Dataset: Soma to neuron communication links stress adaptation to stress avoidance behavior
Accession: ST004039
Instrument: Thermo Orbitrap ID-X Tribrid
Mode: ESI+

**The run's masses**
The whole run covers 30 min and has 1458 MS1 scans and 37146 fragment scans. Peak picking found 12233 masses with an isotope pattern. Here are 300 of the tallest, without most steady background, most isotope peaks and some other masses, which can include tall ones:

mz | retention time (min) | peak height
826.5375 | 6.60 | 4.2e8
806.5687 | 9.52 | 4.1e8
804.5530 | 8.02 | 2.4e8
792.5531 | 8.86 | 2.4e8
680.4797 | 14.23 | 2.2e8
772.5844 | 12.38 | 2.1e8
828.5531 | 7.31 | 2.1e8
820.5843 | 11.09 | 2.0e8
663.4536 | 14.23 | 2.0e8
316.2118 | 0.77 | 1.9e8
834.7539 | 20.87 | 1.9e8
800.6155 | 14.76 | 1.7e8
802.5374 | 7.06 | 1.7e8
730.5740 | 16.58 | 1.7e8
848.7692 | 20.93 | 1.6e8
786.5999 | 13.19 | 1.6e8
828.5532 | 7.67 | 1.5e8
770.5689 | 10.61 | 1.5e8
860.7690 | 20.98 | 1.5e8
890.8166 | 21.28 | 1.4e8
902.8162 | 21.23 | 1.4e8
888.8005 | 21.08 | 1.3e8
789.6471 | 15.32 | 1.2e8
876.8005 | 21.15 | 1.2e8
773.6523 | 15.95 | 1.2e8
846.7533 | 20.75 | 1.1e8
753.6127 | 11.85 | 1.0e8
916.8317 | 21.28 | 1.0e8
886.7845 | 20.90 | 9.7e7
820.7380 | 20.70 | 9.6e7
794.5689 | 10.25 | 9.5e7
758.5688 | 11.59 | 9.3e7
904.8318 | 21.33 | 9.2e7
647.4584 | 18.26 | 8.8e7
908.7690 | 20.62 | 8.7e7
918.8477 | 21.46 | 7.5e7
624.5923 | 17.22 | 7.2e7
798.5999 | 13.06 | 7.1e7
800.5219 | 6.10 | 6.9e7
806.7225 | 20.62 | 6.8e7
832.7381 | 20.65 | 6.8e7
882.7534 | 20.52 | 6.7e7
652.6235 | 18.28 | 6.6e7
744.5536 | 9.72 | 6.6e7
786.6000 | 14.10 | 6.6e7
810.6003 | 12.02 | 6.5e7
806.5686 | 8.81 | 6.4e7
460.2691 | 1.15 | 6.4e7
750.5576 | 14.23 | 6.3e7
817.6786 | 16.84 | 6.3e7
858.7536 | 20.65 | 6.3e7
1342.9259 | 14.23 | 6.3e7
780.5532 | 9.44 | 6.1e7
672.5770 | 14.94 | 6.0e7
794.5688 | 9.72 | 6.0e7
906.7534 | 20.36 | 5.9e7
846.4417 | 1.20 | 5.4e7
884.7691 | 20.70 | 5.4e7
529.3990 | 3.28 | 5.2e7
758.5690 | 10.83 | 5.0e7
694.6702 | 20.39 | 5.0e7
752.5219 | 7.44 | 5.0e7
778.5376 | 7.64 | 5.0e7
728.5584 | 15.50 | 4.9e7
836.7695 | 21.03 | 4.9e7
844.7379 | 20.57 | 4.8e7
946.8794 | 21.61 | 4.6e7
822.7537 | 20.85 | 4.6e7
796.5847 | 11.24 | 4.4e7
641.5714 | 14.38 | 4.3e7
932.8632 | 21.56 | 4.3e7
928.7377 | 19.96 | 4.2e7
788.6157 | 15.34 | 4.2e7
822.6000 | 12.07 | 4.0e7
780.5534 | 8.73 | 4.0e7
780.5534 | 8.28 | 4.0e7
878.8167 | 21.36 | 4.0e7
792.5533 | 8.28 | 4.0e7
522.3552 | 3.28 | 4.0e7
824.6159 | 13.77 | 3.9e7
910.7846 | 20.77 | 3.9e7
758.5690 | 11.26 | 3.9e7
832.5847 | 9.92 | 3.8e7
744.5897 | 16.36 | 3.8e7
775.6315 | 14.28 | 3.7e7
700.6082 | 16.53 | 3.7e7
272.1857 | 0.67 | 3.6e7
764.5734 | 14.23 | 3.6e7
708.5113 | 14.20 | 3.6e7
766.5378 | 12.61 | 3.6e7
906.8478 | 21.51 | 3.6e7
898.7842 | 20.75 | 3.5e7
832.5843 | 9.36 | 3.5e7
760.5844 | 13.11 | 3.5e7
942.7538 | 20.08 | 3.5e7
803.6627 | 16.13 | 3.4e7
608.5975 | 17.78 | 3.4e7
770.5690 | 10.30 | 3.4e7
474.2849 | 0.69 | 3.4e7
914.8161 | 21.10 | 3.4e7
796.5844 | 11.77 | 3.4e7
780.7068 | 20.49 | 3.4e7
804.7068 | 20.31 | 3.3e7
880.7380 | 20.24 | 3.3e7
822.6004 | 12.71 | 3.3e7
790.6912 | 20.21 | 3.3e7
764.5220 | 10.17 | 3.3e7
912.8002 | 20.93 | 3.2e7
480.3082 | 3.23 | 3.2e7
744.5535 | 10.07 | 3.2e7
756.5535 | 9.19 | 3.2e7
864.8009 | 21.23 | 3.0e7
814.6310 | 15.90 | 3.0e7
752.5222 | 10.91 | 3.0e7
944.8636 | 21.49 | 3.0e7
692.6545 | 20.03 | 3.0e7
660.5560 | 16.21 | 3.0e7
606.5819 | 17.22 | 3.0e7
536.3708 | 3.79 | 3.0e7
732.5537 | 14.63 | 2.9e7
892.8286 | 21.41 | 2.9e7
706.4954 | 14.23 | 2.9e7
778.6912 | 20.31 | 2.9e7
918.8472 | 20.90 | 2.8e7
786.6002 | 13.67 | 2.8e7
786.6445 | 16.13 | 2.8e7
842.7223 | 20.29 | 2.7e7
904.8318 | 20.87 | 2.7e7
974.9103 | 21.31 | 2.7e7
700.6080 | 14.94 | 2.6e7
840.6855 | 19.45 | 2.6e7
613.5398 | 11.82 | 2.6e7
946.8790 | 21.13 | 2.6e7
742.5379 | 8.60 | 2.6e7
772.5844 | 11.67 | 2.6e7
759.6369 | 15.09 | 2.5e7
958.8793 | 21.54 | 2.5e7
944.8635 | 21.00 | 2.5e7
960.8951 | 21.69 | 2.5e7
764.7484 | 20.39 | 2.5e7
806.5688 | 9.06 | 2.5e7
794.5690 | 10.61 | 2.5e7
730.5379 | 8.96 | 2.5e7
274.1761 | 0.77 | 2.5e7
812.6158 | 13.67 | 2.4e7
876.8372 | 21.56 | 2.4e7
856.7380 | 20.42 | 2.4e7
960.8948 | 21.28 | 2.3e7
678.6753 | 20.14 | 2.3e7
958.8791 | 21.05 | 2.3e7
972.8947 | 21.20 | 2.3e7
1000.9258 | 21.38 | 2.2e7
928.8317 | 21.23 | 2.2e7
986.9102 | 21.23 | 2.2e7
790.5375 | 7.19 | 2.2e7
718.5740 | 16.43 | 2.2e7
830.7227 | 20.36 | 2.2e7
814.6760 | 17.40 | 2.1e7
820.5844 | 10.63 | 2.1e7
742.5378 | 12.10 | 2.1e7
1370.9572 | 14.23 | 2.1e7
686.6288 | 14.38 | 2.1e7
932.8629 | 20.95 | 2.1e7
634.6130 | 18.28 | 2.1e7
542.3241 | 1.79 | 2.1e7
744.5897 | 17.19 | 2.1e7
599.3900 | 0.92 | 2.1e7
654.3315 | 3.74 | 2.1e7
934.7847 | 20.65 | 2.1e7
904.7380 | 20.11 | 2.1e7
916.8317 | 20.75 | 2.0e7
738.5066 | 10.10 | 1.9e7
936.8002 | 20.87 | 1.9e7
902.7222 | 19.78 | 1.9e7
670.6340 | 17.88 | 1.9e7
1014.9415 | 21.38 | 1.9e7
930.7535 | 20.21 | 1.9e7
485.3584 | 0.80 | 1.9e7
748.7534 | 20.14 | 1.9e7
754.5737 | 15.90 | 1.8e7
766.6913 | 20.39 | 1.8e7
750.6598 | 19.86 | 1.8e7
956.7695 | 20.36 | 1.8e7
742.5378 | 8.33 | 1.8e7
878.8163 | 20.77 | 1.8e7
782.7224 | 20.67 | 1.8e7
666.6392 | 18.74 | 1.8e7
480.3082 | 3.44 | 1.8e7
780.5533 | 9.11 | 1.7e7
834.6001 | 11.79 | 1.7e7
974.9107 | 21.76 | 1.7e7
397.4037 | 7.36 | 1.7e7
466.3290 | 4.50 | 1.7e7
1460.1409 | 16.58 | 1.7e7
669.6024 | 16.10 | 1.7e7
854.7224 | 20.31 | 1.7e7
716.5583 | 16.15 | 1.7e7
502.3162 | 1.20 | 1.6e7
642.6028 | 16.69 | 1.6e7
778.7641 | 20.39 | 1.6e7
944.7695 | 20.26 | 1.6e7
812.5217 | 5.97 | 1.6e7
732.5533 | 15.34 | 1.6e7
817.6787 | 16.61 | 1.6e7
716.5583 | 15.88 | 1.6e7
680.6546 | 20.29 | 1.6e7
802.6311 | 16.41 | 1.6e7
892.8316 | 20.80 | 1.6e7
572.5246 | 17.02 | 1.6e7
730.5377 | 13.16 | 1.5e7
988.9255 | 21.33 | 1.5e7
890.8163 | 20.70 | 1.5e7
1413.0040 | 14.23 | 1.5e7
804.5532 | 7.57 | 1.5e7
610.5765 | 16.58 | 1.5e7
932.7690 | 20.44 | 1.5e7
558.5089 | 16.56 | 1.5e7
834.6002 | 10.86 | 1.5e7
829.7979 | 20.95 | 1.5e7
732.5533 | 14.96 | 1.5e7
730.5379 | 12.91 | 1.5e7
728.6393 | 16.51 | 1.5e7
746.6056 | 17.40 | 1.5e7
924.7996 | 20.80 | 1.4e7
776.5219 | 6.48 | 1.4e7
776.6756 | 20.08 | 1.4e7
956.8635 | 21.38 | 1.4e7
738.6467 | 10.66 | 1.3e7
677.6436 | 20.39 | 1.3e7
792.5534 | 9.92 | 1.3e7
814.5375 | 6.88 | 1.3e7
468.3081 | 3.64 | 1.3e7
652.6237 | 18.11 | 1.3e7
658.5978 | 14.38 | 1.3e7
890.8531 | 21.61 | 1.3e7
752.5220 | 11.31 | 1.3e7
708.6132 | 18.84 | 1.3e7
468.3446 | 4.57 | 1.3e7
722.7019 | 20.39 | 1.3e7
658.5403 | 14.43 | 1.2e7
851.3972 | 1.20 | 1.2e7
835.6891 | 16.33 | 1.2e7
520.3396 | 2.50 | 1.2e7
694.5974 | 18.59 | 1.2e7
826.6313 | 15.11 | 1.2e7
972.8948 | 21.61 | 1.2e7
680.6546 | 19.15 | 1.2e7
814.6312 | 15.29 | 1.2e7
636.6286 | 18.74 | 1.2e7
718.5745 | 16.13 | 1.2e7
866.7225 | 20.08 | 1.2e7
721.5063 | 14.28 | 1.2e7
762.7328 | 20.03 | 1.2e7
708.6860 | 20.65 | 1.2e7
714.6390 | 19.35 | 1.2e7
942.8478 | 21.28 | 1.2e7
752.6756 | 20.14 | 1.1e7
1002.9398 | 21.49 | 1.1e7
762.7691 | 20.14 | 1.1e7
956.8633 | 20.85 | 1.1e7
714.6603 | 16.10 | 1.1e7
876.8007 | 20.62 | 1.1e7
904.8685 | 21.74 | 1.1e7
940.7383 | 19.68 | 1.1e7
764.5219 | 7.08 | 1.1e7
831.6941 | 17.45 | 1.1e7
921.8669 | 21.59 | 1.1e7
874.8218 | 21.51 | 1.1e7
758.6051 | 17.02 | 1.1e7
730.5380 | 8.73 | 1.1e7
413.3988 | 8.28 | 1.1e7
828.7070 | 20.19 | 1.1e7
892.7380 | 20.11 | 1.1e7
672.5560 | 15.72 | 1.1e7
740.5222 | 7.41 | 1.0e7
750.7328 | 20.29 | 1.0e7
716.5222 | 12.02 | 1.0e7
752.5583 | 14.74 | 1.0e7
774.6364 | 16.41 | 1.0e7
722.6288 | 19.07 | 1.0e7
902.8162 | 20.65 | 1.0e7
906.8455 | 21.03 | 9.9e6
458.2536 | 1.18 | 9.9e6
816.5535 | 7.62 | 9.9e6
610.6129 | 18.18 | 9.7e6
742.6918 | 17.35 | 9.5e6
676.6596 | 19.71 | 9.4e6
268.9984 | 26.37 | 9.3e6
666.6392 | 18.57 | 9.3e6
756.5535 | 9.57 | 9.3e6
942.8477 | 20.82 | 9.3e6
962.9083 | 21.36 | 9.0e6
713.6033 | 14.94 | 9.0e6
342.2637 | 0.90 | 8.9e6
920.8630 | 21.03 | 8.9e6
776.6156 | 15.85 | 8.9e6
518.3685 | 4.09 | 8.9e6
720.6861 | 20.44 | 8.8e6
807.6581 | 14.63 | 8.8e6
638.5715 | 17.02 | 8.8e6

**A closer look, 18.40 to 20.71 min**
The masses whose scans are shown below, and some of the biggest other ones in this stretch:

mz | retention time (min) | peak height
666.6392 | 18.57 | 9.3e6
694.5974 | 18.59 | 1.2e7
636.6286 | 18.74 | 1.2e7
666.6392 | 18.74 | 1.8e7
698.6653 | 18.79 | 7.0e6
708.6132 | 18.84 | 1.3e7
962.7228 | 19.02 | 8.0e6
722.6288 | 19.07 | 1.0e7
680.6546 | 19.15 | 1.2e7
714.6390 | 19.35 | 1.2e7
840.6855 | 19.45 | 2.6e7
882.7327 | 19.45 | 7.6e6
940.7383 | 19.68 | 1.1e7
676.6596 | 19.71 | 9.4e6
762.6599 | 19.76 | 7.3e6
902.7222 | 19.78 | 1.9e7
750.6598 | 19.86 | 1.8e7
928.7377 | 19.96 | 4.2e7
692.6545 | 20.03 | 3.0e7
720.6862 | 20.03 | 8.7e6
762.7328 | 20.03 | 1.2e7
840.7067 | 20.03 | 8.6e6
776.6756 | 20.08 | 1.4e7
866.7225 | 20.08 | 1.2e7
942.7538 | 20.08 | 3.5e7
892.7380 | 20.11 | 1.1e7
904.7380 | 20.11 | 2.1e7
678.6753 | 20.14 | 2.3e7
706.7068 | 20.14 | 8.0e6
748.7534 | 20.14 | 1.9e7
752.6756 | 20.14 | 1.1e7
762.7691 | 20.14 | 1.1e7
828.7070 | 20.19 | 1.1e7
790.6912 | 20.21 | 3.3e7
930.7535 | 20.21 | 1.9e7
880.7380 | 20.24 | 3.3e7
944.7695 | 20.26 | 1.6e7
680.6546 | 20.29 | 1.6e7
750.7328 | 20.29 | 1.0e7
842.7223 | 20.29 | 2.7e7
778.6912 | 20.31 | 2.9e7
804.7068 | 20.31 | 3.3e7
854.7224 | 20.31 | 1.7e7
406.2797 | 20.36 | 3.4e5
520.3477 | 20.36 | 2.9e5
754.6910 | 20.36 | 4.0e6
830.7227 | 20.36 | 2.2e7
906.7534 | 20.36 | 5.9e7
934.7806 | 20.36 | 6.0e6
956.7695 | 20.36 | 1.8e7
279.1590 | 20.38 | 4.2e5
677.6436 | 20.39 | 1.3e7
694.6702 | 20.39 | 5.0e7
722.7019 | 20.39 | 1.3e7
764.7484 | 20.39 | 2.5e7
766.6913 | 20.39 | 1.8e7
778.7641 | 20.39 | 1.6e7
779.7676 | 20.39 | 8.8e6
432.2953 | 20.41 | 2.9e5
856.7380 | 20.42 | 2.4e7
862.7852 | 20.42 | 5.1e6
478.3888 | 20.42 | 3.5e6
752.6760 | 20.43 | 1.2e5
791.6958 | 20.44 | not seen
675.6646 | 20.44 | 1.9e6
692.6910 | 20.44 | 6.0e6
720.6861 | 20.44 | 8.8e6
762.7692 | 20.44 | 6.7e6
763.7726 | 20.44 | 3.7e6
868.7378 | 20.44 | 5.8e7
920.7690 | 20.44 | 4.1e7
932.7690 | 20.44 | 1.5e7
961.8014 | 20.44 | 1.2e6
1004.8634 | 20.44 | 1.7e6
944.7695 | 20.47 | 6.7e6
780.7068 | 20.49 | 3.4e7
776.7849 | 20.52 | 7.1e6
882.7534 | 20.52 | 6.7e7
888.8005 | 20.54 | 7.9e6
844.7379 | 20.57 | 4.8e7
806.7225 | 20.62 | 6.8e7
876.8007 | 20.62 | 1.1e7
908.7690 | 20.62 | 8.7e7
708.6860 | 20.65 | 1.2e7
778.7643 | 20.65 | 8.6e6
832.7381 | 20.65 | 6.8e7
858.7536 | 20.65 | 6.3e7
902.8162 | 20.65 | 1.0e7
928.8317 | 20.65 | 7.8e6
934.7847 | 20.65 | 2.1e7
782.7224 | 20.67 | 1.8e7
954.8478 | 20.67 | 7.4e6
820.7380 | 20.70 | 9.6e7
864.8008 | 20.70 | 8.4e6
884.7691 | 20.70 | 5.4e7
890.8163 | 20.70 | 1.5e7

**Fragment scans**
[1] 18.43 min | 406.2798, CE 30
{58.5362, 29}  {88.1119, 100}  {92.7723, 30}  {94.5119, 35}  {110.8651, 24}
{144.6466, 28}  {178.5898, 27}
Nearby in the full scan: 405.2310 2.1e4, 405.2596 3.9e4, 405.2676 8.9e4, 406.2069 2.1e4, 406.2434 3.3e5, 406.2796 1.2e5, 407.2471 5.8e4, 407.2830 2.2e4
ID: Ion formula probably C20H40NO7+. This ion alone may not settle the call. Much of the strong signal is not assigned to this ion. The spectrum may be mixed.

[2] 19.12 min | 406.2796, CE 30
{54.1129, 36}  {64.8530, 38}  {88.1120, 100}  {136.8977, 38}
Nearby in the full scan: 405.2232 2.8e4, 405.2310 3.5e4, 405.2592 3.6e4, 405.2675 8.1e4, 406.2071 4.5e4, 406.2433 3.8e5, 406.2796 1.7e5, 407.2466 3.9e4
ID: Ion formula probably C20H40NO7+. A better scan would help confirm this. Much of the strong signal is not assigned to this ion. The spectrum may be mixed.

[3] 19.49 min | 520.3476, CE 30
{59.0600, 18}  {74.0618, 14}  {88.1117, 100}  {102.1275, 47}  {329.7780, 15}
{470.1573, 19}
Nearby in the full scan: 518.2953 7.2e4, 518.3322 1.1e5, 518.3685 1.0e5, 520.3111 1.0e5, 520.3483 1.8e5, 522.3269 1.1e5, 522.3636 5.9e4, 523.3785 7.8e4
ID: Small ions: 102.1275 C6H16N+, 88.1117 C5H14N+, 59.0600 C2H7N2+.

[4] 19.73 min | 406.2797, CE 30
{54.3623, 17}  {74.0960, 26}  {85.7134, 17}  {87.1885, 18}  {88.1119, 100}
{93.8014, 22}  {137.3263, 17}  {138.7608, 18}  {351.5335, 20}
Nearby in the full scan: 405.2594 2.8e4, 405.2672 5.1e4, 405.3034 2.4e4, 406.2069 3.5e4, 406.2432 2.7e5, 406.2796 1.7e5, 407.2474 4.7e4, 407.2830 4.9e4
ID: Ion formula probably C20H40NO7+. This ion alone may not settle the call. Much of the strong signal is not assigned to this ion. The spectrum may be mixed.

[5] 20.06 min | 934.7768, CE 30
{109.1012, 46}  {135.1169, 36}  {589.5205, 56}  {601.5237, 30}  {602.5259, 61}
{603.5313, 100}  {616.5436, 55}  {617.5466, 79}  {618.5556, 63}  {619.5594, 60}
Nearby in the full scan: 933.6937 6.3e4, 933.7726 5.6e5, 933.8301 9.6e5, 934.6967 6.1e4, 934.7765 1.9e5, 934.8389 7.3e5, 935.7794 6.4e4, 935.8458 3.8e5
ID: Ion formula probably C60H102NO6+. What was isolated is the M+2 isotope of that ion. The spectrum may be mixed.

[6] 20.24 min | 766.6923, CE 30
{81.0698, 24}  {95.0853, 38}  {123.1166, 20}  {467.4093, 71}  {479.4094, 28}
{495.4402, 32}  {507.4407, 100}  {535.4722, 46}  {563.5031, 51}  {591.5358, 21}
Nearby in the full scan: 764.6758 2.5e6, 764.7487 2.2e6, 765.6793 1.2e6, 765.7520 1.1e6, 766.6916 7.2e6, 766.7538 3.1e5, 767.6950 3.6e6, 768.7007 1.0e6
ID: The ion is C47H92NO6+. Likely class: Glycerolipids.
Assigned peaks: 81.0698 C6H9+; 95.0853 C7H11+; 123.1166 C9H15+; 467.4093 C29H55O4+; 479.4094 C30H55O4+; 495.4402 C31H59O4+; 507.4407 C32H59O4+; 535.4722 C34H63O4+; 563.5031 C36H67O4+

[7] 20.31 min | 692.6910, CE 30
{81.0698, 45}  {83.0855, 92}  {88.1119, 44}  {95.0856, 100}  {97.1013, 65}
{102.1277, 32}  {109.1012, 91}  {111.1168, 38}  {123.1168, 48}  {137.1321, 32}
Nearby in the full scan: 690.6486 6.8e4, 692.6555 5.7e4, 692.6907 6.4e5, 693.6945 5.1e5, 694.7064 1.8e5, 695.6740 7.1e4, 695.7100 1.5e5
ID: Ion formula probably C45H90NO3+.
Assigned peaks: 81.0698 C6H9+; 83.0855 C6H11+; 95.0856 C7H11+; 97.1013 C7H13+; 109.1012 C8H13+; 111.1168 C8H15+; 123.1168 C9H15+; 137.1321 C10H17+

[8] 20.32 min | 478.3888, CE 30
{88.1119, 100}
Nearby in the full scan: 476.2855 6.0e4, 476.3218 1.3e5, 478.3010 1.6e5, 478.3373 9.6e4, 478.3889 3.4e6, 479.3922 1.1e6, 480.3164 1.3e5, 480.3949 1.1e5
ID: The ion is C29H52NO4+.
Assigned peaks: 88.1119 C5H14N+

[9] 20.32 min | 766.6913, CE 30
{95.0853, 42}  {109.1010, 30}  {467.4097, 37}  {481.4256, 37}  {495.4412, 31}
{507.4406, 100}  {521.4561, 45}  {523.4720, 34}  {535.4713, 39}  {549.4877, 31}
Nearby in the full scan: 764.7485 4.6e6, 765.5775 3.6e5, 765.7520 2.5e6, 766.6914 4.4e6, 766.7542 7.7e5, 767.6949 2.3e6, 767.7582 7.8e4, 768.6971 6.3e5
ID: The ion is C47H92NO6+. Likely class: Glycerolipids.
Assigned peaks: 95.0853 C7H11+; 109.1010 C8H13+; 467.4097 C29H55O4+; 495.4412 C31H59O4+; 507.4406 C32H59O4+; 521.4561 C33H61O4+; 523.4720 C33H63O4+; 535.4713 C34H63O4+; 549.4877 C35H65O4+

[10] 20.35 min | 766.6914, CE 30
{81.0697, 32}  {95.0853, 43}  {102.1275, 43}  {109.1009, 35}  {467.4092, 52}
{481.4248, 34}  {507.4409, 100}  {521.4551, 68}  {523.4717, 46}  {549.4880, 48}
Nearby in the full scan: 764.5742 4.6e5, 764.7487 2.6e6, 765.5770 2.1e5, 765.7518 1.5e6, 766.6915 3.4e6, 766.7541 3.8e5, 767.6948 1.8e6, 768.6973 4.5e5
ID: The ion is C47H92NO6+. Likely class: Glycerolipids.
Assigned peaks: 81.0697 C6H9+; 95.0853 C7H11+; 109.1009 C8H13+; 467.4092 C29H55O4+; 481.4248 C30H57O4+; 507.4409 C32H59O4+; 521.4551 C33H61O4+; 523.4717 C33H63O4+; 549.4880 C35H65O4+

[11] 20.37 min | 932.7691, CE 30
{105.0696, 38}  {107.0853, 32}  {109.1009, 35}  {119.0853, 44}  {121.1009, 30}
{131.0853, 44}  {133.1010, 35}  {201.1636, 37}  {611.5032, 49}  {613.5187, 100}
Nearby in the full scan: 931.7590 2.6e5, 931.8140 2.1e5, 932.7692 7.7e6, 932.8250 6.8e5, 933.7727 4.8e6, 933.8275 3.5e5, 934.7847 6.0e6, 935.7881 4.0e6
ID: triacylglycerol; TG 57:9; C60H98O6; [M+NH4]+.
Assigned peaks: 105.0696 C8H9+; 107.0853 C8H11+; 109.1009 C8H13+; 119.0853 C9H11+; 121.1009 C9H13+; 131.0853 C10H11+; 133.1010 C10H13+; 201.1636 C15H21+; 611.5032 C40H67O4+; 613.5187 C40H69O4+

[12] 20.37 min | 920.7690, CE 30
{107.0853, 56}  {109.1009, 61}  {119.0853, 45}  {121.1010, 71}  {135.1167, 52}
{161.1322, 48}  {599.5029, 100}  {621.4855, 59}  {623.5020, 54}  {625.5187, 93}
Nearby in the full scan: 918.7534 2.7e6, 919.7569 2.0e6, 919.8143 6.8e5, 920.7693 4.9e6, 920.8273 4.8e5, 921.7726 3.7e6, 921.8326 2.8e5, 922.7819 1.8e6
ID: [M+NH4]+ of TG 56:8, C59H98O6 (rule-based lipid annotation). Only the total of carbons and double bonds is known.
Assigned peaks: 107.0853 C8H11+; 109.1009 C8H13+; 119.0853 C9H11+; 121.1010 C9H13+; 135.1167 C10H15+; 161.1322 C12H17+; 599.5029 C39H67O4+; 621.4855 C41H65O4+; 623.5020 C41H67O4+; 625.5187 C41H69O4+

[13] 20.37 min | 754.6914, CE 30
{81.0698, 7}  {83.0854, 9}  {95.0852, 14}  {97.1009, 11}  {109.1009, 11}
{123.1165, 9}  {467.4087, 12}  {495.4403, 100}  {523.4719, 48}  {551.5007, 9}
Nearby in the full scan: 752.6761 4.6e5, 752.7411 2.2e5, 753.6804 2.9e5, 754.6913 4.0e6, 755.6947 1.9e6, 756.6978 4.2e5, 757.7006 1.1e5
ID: Level 3: TG 43:0 | C46H88O6 | [M+NH4]+.
Assigned peaks: 81.0698 C6H9+; 83.0854 C6H11+; 95.0852 C7H11+; 97.1009 C7H13+; 109.1009 C8H13+; 123.1165 C9H15+; 467.4087 C29H55O4+; 495.4403 C31H59O4+; 523.4719 C33H63O4+; 551.5007 C35H67O4+

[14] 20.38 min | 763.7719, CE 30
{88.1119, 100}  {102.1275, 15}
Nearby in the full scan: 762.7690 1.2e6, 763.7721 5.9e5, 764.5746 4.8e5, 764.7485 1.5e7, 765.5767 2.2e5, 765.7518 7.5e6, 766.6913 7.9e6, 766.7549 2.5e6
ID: Ion formula probably C50H100NO3+. What was isolated is the M+1 isotope of that ion.

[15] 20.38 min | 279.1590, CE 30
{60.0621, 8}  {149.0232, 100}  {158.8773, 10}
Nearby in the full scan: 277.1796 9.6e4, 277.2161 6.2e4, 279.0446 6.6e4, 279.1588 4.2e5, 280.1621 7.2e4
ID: The ion is C16H23O4+. Likely class: Benzene and substituted derivatives.
Chance of each structure for C16H22O4 [M+H]+: 0.26 Dibutyl phthalate, CCCCOC(=O)c1ccccc1C(=O)OCCCC; 0.04 Diisobutyl phthalate, CC(C)COC(=O)c1ccccc1C(=O)OCC(C)C; 0.04 Octyl hydrogen phthalate, CCCCCCCCOC(=O)c1ccccc1C(=O)O; 0.66 none of these
Assigned peaks: 149.0232 C8H5O3+

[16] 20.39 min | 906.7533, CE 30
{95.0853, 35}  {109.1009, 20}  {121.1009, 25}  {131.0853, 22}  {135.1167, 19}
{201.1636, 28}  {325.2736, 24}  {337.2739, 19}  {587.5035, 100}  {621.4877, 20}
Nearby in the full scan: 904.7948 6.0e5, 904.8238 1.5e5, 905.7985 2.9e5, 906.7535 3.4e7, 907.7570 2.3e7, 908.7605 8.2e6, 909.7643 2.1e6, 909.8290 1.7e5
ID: Level 3: TG 55:8 | C58H96O6 | [M+NH4]+.
Assigned peaks: 95.0853 C7H11+; 109.1009 C8H13+; 121.1009 C9H13+; 131.0853 C10H11+; 135.1167 C10H15+; 201.1636 C15H21+; 325.2736 C20H37O3+; 337.2739 C21H37O3+; 587.5035 C38H67O4+; 621.4877 C41H65O4+

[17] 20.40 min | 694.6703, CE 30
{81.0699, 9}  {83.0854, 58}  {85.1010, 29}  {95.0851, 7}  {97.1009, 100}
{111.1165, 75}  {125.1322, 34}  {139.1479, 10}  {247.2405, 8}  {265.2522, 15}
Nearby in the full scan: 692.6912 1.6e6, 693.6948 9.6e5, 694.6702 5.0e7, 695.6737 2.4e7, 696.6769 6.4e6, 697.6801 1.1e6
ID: The ion is C44H88NO4+.
Assigned peaks: 81.0699 C6H9+; 83.0854 C6H11+; 85.1010 C6H13+; 95.0851 C7H11+; 97.1009 C7H13+; 111.1165 C8H15+; 125.1322 C9H17+; 139.1479 C10H19+; 247.2405 C18H31+; 265.2522 C18H33O+

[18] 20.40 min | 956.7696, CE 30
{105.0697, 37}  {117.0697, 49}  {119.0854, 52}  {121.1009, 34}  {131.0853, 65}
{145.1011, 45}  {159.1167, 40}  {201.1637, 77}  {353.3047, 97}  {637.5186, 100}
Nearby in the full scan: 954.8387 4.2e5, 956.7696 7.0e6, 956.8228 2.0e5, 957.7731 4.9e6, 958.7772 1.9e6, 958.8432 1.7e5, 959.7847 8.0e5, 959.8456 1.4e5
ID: Lipid: TG 59:11 (C62H98O6, [M+NH4]+).
Assigned peaks: 105.0697 C8H9+; 117.0697 C9H9+; 119.0854 C9H11+; 121.1009 C9H13+; 131.0853 C10H11+; 145.1011 C11H13+; 159.1167 C12H15+; 201.1637 C15H21+; 353.3047 C22H41O3+; 637.5186 C42H69O4+

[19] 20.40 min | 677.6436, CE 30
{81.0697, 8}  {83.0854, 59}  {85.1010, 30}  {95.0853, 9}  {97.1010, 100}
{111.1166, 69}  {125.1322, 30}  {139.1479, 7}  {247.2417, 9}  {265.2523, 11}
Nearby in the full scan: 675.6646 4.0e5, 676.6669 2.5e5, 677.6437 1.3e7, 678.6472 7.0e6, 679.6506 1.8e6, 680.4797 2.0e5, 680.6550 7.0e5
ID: Ion formula probably C44H85O4+.
Assigned peaks: 81.0697 C6H9+; 83.0854 C6H11+; 85.1010 C6H13+; 95.0853 C7H11+; 97.1010 C7H13+; 111.1166 C8H15+; 125.1322 C9H17+; 139.1479 C10H19+; 247.2417 C18H31+; 265.2523 C18H33O+

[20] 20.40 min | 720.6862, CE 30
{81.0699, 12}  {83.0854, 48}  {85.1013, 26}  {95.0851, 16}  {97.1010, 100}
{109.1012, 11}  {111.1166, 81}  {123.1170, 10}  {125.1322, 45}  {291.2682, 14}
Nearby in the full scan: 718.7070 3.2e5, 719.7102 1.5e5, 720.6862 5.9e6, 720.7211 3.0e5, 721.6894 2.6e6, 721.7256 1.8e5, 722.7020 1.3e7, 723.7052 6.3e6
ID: The ion is C46H90NO4+.
Assigned peaks: 81.0699 C6H9+; 83.0854 C6H11+; 85.1013 C6H13+; 95.0851 C7H11+; 97.1010 C7H13+; 109.1012 C8H13+; 111.1166 C8H15+; 123.1170 C9H15+; 125.1322 C9H17+; 291.2682 C20H35O+

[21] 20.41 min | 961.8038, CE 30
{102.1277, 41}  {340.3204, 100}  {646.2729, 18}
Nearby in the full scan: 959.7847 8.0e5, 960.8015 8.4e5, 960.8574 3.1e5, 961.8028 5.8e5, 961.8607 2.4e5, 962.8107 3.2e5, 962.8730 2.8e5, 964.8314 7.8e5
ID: The ion is C62H106NO6+. Likely class: Glycerolipids. What was isolated is the M+1 isotope of that ion.

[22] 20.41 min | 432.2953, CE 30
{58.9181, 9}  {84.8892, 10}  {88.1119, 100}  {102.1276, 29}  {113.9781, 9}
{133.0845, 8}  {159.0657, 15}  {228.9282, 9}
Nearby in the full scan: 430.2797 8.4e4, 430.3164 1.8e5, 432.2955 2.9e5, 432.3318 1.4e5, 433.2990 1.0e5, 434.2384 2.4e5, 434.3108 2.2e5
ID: Ion formula probably C22H42NO7+.
Chance of each structure for C22H38O7 [M+NH4]+: 0.14 Ascorbyl palmitate, CCCCCCCCCCCCCCCC(=O)OCC(O)C1OC(=O)C(O)=C1O; 0.86 none of these
Assigned peaks: 88.1119 C5H14N+; 102.1276 C6H16N+; 159.0657 C7H11O4+

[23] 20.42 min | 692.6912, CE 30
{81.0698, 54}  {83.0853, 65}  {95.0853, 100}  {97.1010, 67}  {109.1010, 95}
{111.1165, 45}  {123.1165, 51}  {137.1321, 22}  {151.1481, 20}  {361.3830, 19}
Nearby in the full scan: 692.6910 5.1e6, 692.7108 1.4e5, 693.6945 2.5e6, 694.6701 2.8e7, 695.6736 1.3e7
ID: Ion formula probably C45H90NO3+.
Assigned peaks: 81.0698 C6H9+; 83.0853 C6H11+; 95.0853 C7H11+; 97.1010 C7H13+; 109.1010 C8H13+; 111.1165 C8H15+; 123.1165 C9H15+; 137.1321 C10H17+; 151.1481 C11H19+; 361.3830 C26H49+

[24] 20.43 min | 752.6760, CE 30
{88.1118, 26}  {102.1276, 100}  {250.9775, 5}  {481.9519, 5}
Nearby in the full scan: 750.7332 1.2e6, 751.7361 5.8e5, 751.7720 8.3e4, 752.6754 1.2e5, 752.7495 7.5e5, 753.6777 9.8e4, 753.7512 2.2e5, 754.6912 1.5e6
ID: Ion formula probably C46H90NO6+. The spectrum may be mixed.

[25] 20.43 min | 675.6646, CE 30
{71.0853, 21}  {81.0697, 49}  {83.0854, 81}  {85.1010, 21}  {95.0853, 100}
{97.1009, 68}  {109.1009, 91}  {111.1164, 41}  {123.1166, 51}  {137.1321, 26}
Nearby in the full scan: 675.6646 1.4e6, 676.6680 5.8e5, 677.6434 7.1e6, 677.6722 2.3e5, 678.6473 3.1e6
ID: Ion formula probably C45H87O3+. This ion alone may not settle the call.
Assigned peaks: 71.0853 C5H11+; 81.0697 C6H9+; 83.0854 C6H11+; 85.1010 C6H13+; 95.0853 C7H11+; 97.1009 C7H13+; 109.1009 C8H13+; 111.1164 C8H15+; 123.1166 C9H15+; 137.1321 C10H17+

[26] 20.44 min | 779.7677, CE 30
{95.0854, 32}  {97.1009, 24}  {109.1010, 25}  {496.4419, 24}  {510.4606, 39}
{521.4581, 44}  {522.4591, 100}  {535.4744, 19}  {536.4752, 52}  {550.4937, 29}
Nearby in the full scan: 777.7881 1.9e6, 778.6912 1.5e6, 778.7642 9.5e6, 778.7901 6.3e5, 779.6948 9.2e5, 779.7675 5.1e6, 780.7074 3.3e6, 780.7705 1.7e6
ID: Ion formula probably C50H100NO4+. What was isolated is the M+1 isotope of that ion.

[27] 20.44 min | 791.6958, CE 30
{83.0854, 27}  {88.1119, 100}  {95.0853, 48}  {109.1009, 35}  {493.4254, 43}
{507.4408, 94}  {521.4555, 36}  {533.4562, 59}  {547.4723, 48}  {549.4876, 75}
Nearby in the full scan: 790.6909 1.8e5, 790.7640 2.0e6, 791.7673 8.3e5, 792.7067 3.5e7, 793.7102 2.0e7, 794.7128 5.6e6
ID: Ion formula probably C49H92NO6+. What was isolated is the M+1 isotope of that ion.

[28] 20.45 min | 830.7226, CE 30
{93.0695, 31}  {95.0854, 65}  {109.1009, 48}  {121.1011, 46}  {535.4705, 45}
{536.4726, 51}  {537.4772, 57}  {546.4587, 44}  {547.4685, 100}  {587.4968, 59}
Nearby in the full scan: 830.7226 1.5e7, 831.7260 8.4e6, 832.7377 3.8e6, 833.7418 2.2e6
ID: The ion is C52H96NO6+.

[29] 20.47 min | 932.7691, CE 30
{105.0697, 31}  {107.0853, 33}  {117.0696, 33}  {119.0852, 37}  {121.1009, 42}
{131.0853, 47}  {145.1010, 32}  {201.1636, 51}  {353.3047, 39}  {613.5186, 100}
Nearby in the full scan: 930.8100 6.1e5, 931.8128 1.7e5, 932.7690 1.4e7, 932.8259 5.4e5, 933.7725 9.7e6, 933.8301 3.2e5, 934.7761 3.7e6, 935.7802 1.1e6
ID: Ion formula probably C60H102NO6+.
Assigned peaks: 105.0697 C8H9+; 107.0853 C8H11+; 117.0696 C9H9+; 119.0852 C9H11+; 121.1009 C9H13+; 131.0853 C10H11+; 145.1010 C11H13+; 201.1636 C15H21+; 353.3047 C22H41O3+; 613.5186 C40H69O4+

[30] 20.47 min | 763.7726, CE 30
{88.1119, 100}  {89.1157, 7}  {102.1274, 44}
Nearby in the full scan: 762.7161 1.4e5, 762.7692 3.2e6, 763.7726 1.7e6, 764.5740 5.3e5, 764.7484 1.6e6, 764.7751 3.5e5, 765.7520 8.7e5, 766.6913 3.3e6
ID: Ion formula probably C50H100NO3+. What was isolated is the M+1 isotope of that ion.

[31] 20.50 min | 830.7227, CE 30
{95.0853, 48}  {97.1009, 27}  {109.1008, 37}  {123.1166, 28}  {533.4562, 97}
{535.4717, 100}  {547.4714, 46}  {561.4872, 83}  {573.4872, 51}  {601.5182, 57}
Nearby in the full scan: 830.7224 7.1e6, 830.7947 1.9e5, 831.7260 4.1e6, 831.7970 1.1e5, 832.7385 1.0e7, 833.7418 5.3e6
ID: Likely formula C52H92O6 ([M+NH4]+, ion C52H96NO6+). Likely class: Glycerolipids.
Assigned peaks: 95.0853 C7H11+; 97.1009 C7H13+; 109.1008 C8H13+; 123.1166 C9H15+; 533.4562 C34H61O4+; 535.4717 C34H63O4+; 547.4714 C35H63O4+; 561.4872 C36H65O4+; 573.4872 C37H65O4+; 601.5182 C39H69O4+

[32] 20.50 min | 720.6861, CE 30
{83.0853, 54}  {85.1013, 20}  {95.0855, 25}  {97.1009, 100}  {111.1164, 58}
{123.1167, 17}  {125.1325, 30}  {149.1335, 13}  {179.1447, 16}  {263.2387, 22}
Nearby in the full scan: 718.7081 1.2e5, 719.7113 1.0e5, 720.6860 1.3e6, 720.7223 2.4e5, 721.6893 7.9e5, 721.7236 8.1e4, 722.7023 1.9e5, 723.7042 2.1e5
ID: The ion is C46H90NO4+.
Assigned peaks: 83.0853 C6H11+; 85.1013 C6H13+; 95.0855 C7H11+; 97.1009 C7H13+; 111.1164 C8H15+; 123.1167 C9H15+; 125.1325 C9H17+

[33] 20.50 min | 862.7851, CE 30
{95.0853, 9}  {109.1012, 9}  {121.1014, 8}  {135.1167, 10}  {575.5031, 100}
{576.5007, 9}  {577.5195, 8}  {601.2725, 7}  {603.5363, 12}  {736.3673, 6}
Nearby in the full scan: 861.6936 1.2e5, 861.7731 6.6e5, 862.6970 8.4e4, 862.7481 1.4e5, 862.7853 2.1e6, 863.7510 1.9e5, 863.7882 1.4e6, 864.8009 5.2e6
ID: triacylglycerol; TG 51:2; C54H100O6; [M+NH4]+.
Assigned peaks: 95.0853 C7H11+; 109.1012 C8H13+; 121.1014 C9H13+; 135.1167 C10H15+; 575.5031 C37H67O4+; 577.5195 C37H69O4+

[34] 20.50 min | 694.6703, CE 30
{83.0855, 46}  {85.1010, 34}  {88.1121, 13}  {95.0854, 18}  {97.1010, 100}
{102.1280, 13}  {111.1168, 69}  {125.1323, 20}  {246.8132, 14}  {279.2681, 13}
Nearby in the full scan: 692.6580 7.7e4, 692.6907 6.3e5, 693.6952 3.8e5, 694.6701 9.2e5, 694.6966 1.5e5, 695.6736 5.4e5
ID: The ion is C44H88NO4+.
Assigned peaks: 83.0855 C6H11+; 85.1010 C6H13+; 95.0854 C7H11+; 97.1010 C7H13+; 111.1168 C8H15+; 125.1323 C9H17+; 279.2681 C19H35O+

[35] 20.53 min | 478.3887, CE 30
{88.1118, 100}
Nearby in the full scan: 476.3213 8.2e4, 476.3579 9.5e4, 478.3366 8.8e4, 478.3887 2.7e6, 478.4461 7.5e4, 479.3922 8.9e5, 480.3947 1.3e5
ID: The ion is C29H52NO4+.
Assigned peaks: 88.1118 C5H14N+

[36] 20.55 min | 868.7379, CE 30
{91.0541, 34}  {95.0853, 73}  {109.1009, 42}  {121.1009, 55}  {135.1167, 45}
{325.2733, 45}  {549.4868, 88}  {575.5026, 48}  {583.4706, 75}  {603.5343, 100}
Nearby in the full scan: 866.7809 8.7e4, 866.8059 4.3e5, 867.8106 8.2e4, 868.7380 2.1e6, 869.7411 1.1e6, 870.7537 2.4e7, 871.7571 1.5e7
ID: Likely formula C55H94O6 ([M+NH4]+, ion C55H98NO6+). Likely class: Glycerolipids.
Assigned peaks: 91.0541 C7H7+; 95.0853 C7H11+; 109.1009 C8H13+; 121.1009 C9H13+; 135.1167 C10H15+; 325.2733 C20H37O3+; 549.4868 C35H65O4+; 575.5026 C37H67O4+; 583.4706 C38H63O4+; 603.5343 C39H71O4+

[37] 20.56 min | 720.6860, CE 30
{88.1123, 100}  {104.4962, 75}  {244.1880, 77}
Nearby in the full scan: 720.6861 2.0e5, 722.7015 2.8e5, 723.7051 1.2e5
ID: The ion is C46H90NO4+. A better scan would help confirm this. Much of the strong signal is not assigned to this ion.

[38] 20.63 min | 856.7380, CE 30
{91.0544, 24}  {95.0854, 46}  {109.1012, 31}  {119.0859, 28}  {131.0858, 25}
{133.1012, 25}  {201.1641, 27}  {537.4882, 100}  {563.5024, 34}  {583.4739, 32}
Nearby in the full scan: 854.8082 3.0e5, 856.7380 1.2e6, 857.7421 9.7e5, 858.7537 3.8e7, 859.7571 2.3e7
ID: Ion formula probably C54H98NO6+.
Assigned peaks: 91.0544 C7H7+; 95.0854 C7H11+; 109.1012 C8H13+; 119.0859 C9H11+; 131.0858 C10H11+; 133.1012 C10H13+; 201.1641 C15H21+; 537.4882 C34H65O4+; 563.5024 C36H67O4+

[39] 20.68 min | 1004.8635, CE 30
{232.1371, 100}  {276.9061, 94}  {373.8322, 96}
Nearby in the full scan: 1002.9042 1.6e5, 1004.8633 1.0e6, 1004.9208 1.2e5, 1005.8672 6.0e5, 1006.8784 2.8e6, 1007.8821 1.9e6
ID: Ion formula probably C65H114NO6+. A better scan would help confirm this. Much of the strong signal is not assigned to this ion.

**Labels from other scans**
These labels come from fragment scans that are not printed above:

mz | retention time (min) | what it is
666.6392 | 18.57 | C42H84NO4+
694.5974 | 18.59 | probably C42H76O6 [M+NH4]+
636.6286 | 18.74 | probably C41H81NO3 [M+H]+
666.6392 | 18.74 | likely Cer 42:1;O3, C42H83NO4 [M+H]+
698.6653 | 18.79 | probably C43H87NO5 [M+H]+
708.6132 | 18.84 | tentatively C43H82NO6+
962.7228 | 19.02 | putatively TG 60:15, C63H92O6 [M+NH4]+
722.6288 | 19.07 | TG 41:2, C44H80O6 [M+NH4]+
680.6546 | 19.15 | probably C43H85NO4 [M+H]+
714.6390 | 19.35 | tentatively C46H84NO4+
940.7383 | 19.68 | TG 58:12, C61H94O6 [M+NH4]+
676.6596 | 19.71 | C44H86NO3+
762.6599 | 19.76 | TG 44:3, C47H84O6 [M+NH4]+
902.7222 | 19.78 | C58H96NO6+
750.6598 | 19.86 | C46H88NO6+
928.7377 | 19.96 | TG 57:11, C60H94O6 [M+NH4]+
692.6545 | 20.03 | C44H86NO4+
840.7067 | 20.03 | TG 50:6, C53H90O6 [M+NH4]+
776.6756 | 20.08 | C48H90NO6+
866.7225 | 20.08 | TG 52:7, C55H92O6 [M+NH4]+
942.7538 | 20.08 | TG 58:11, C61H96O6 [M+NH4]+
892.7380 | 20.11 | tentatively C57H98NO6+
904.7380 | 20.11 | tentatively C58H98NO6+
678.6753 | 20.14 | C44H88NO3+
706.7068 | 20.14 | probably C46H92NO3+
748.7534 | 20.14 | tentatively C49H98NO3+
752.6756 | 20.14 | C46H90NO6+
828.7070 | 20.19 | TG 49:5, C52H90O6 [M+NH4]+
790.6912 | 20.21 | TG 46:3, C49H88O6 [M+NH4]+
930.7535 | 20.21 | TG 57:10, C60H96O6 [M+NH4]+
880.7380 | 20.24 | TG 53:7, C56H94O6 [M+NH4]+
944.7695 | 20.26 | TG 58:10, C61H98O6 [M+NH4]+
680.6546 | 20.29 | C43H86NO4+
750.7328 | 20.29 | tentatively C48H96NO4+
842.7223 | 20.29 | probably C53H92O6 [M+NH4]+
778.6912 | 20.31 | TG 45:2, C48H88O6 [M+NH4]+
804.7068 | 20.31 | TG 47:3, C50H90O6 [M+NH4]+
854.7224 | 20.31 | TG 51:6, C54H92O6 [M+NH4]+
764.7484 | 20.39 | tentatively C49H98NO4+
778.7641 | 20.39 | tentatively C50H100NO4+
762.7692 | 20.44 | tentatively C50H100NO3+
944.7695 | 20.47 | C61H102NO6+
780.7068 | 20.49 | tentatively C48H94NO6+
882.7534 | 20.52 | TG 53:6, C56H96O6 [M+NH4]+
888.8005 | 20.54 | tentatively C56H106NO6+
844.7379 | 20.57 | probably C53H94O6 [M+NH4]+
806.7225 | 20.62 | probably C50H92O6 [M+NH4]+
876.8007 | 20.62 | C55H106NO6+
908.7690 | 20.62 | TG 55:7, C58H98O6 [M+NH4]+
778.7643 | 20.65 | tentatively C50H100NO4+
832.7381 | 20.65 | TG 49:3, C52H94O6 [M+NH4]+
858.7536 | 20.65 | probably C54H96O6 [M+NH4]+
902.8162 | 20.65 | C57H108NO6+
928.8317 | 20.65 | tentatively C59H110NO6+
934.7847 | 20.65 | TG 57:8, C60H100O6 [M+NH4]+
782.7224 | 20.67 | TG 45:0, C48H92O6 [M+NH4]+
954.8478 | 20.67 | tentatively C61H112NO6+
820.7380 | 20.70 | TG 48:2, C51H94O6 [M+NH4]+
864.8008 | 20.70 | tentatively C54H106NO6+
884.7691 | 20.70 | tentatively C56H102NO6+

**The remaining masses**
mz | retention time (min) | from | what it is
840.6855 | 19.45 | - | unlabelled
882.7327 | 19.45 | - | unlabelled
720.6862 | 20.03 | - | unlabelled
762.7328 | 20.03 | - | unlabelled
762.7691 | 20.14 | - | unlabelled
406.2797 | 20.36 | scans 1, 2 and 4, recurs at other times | tentatively C20H40NO7+ (the spectrum may be mixed) (perhaps background, or a peak's tail)
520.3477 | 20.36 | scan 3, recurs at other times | unlabelled (perhaps background, or a peak's tail)
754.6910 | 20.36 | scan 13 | TG 43:0, C46H88O6 [M+NH4]+
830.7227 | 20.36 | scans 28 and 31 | probably C52H92O6 [M+NH4]+
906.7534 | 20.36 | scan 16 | TG 55:8, C58H96O6 [M+NH4]+
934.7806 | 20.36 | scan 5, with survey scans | probably an isotope peak of 932.7690
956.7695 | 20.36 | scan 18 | TG 59:11, C62H98O6 [M+NH4]+
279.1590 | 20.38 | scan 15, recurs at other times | C16H23O4+ (perhaps background, or a peak's tail)
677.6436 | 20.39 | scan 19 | tentatively C44H85O4+
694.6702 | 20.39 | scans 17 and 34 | C44H88NO4+
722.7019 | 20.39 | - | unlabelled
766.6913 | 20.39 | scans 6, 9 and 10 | C47H92NO6+
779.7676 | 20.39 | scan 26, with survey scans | probably an isotope peak of 778.7641
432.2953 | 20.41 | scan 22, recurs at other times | tentatively C22H42NO7+ (perhaps background, or a peak's tail)
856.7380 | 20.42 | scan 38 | tentatively C54H98NO6+
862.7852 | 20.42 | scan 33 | TG 51:2, C54H100O6 [M+NH4]+
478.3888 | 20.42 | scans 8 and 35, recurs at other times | C29H52NO4+ (perhaps background, or a peak's tail)
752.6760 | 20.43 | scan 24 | tentatively C46H90NO6+ (the spectrum may be mixed)
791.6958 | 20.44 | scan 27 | perhaps an isotope peak of C49H92NO6+ (not in the survey scan, so doubtful)
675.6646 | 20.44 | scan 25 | tentatively C45H87O3+
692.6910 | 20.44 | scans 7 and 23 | tentatively C45H90NO3+
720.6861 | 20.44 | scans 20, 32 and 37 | C46H90NO4+
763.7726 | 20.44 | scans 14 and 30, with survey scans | probably an isotope peak of 762.7692
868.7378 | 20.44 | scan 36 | probably C55H94O6 [M+NH4]+
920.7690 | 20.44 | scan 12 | TG 56:8, C59H98O6 [M+NH4]+
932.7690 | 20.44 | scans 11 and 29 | TG 57:9, C60H98O6 [M+NH4]+
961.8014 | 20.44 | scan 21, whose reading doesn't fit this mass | unlabelled
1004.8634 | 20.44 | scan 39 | tentatively C65H114NO6+ (the spectrum may be mixed)
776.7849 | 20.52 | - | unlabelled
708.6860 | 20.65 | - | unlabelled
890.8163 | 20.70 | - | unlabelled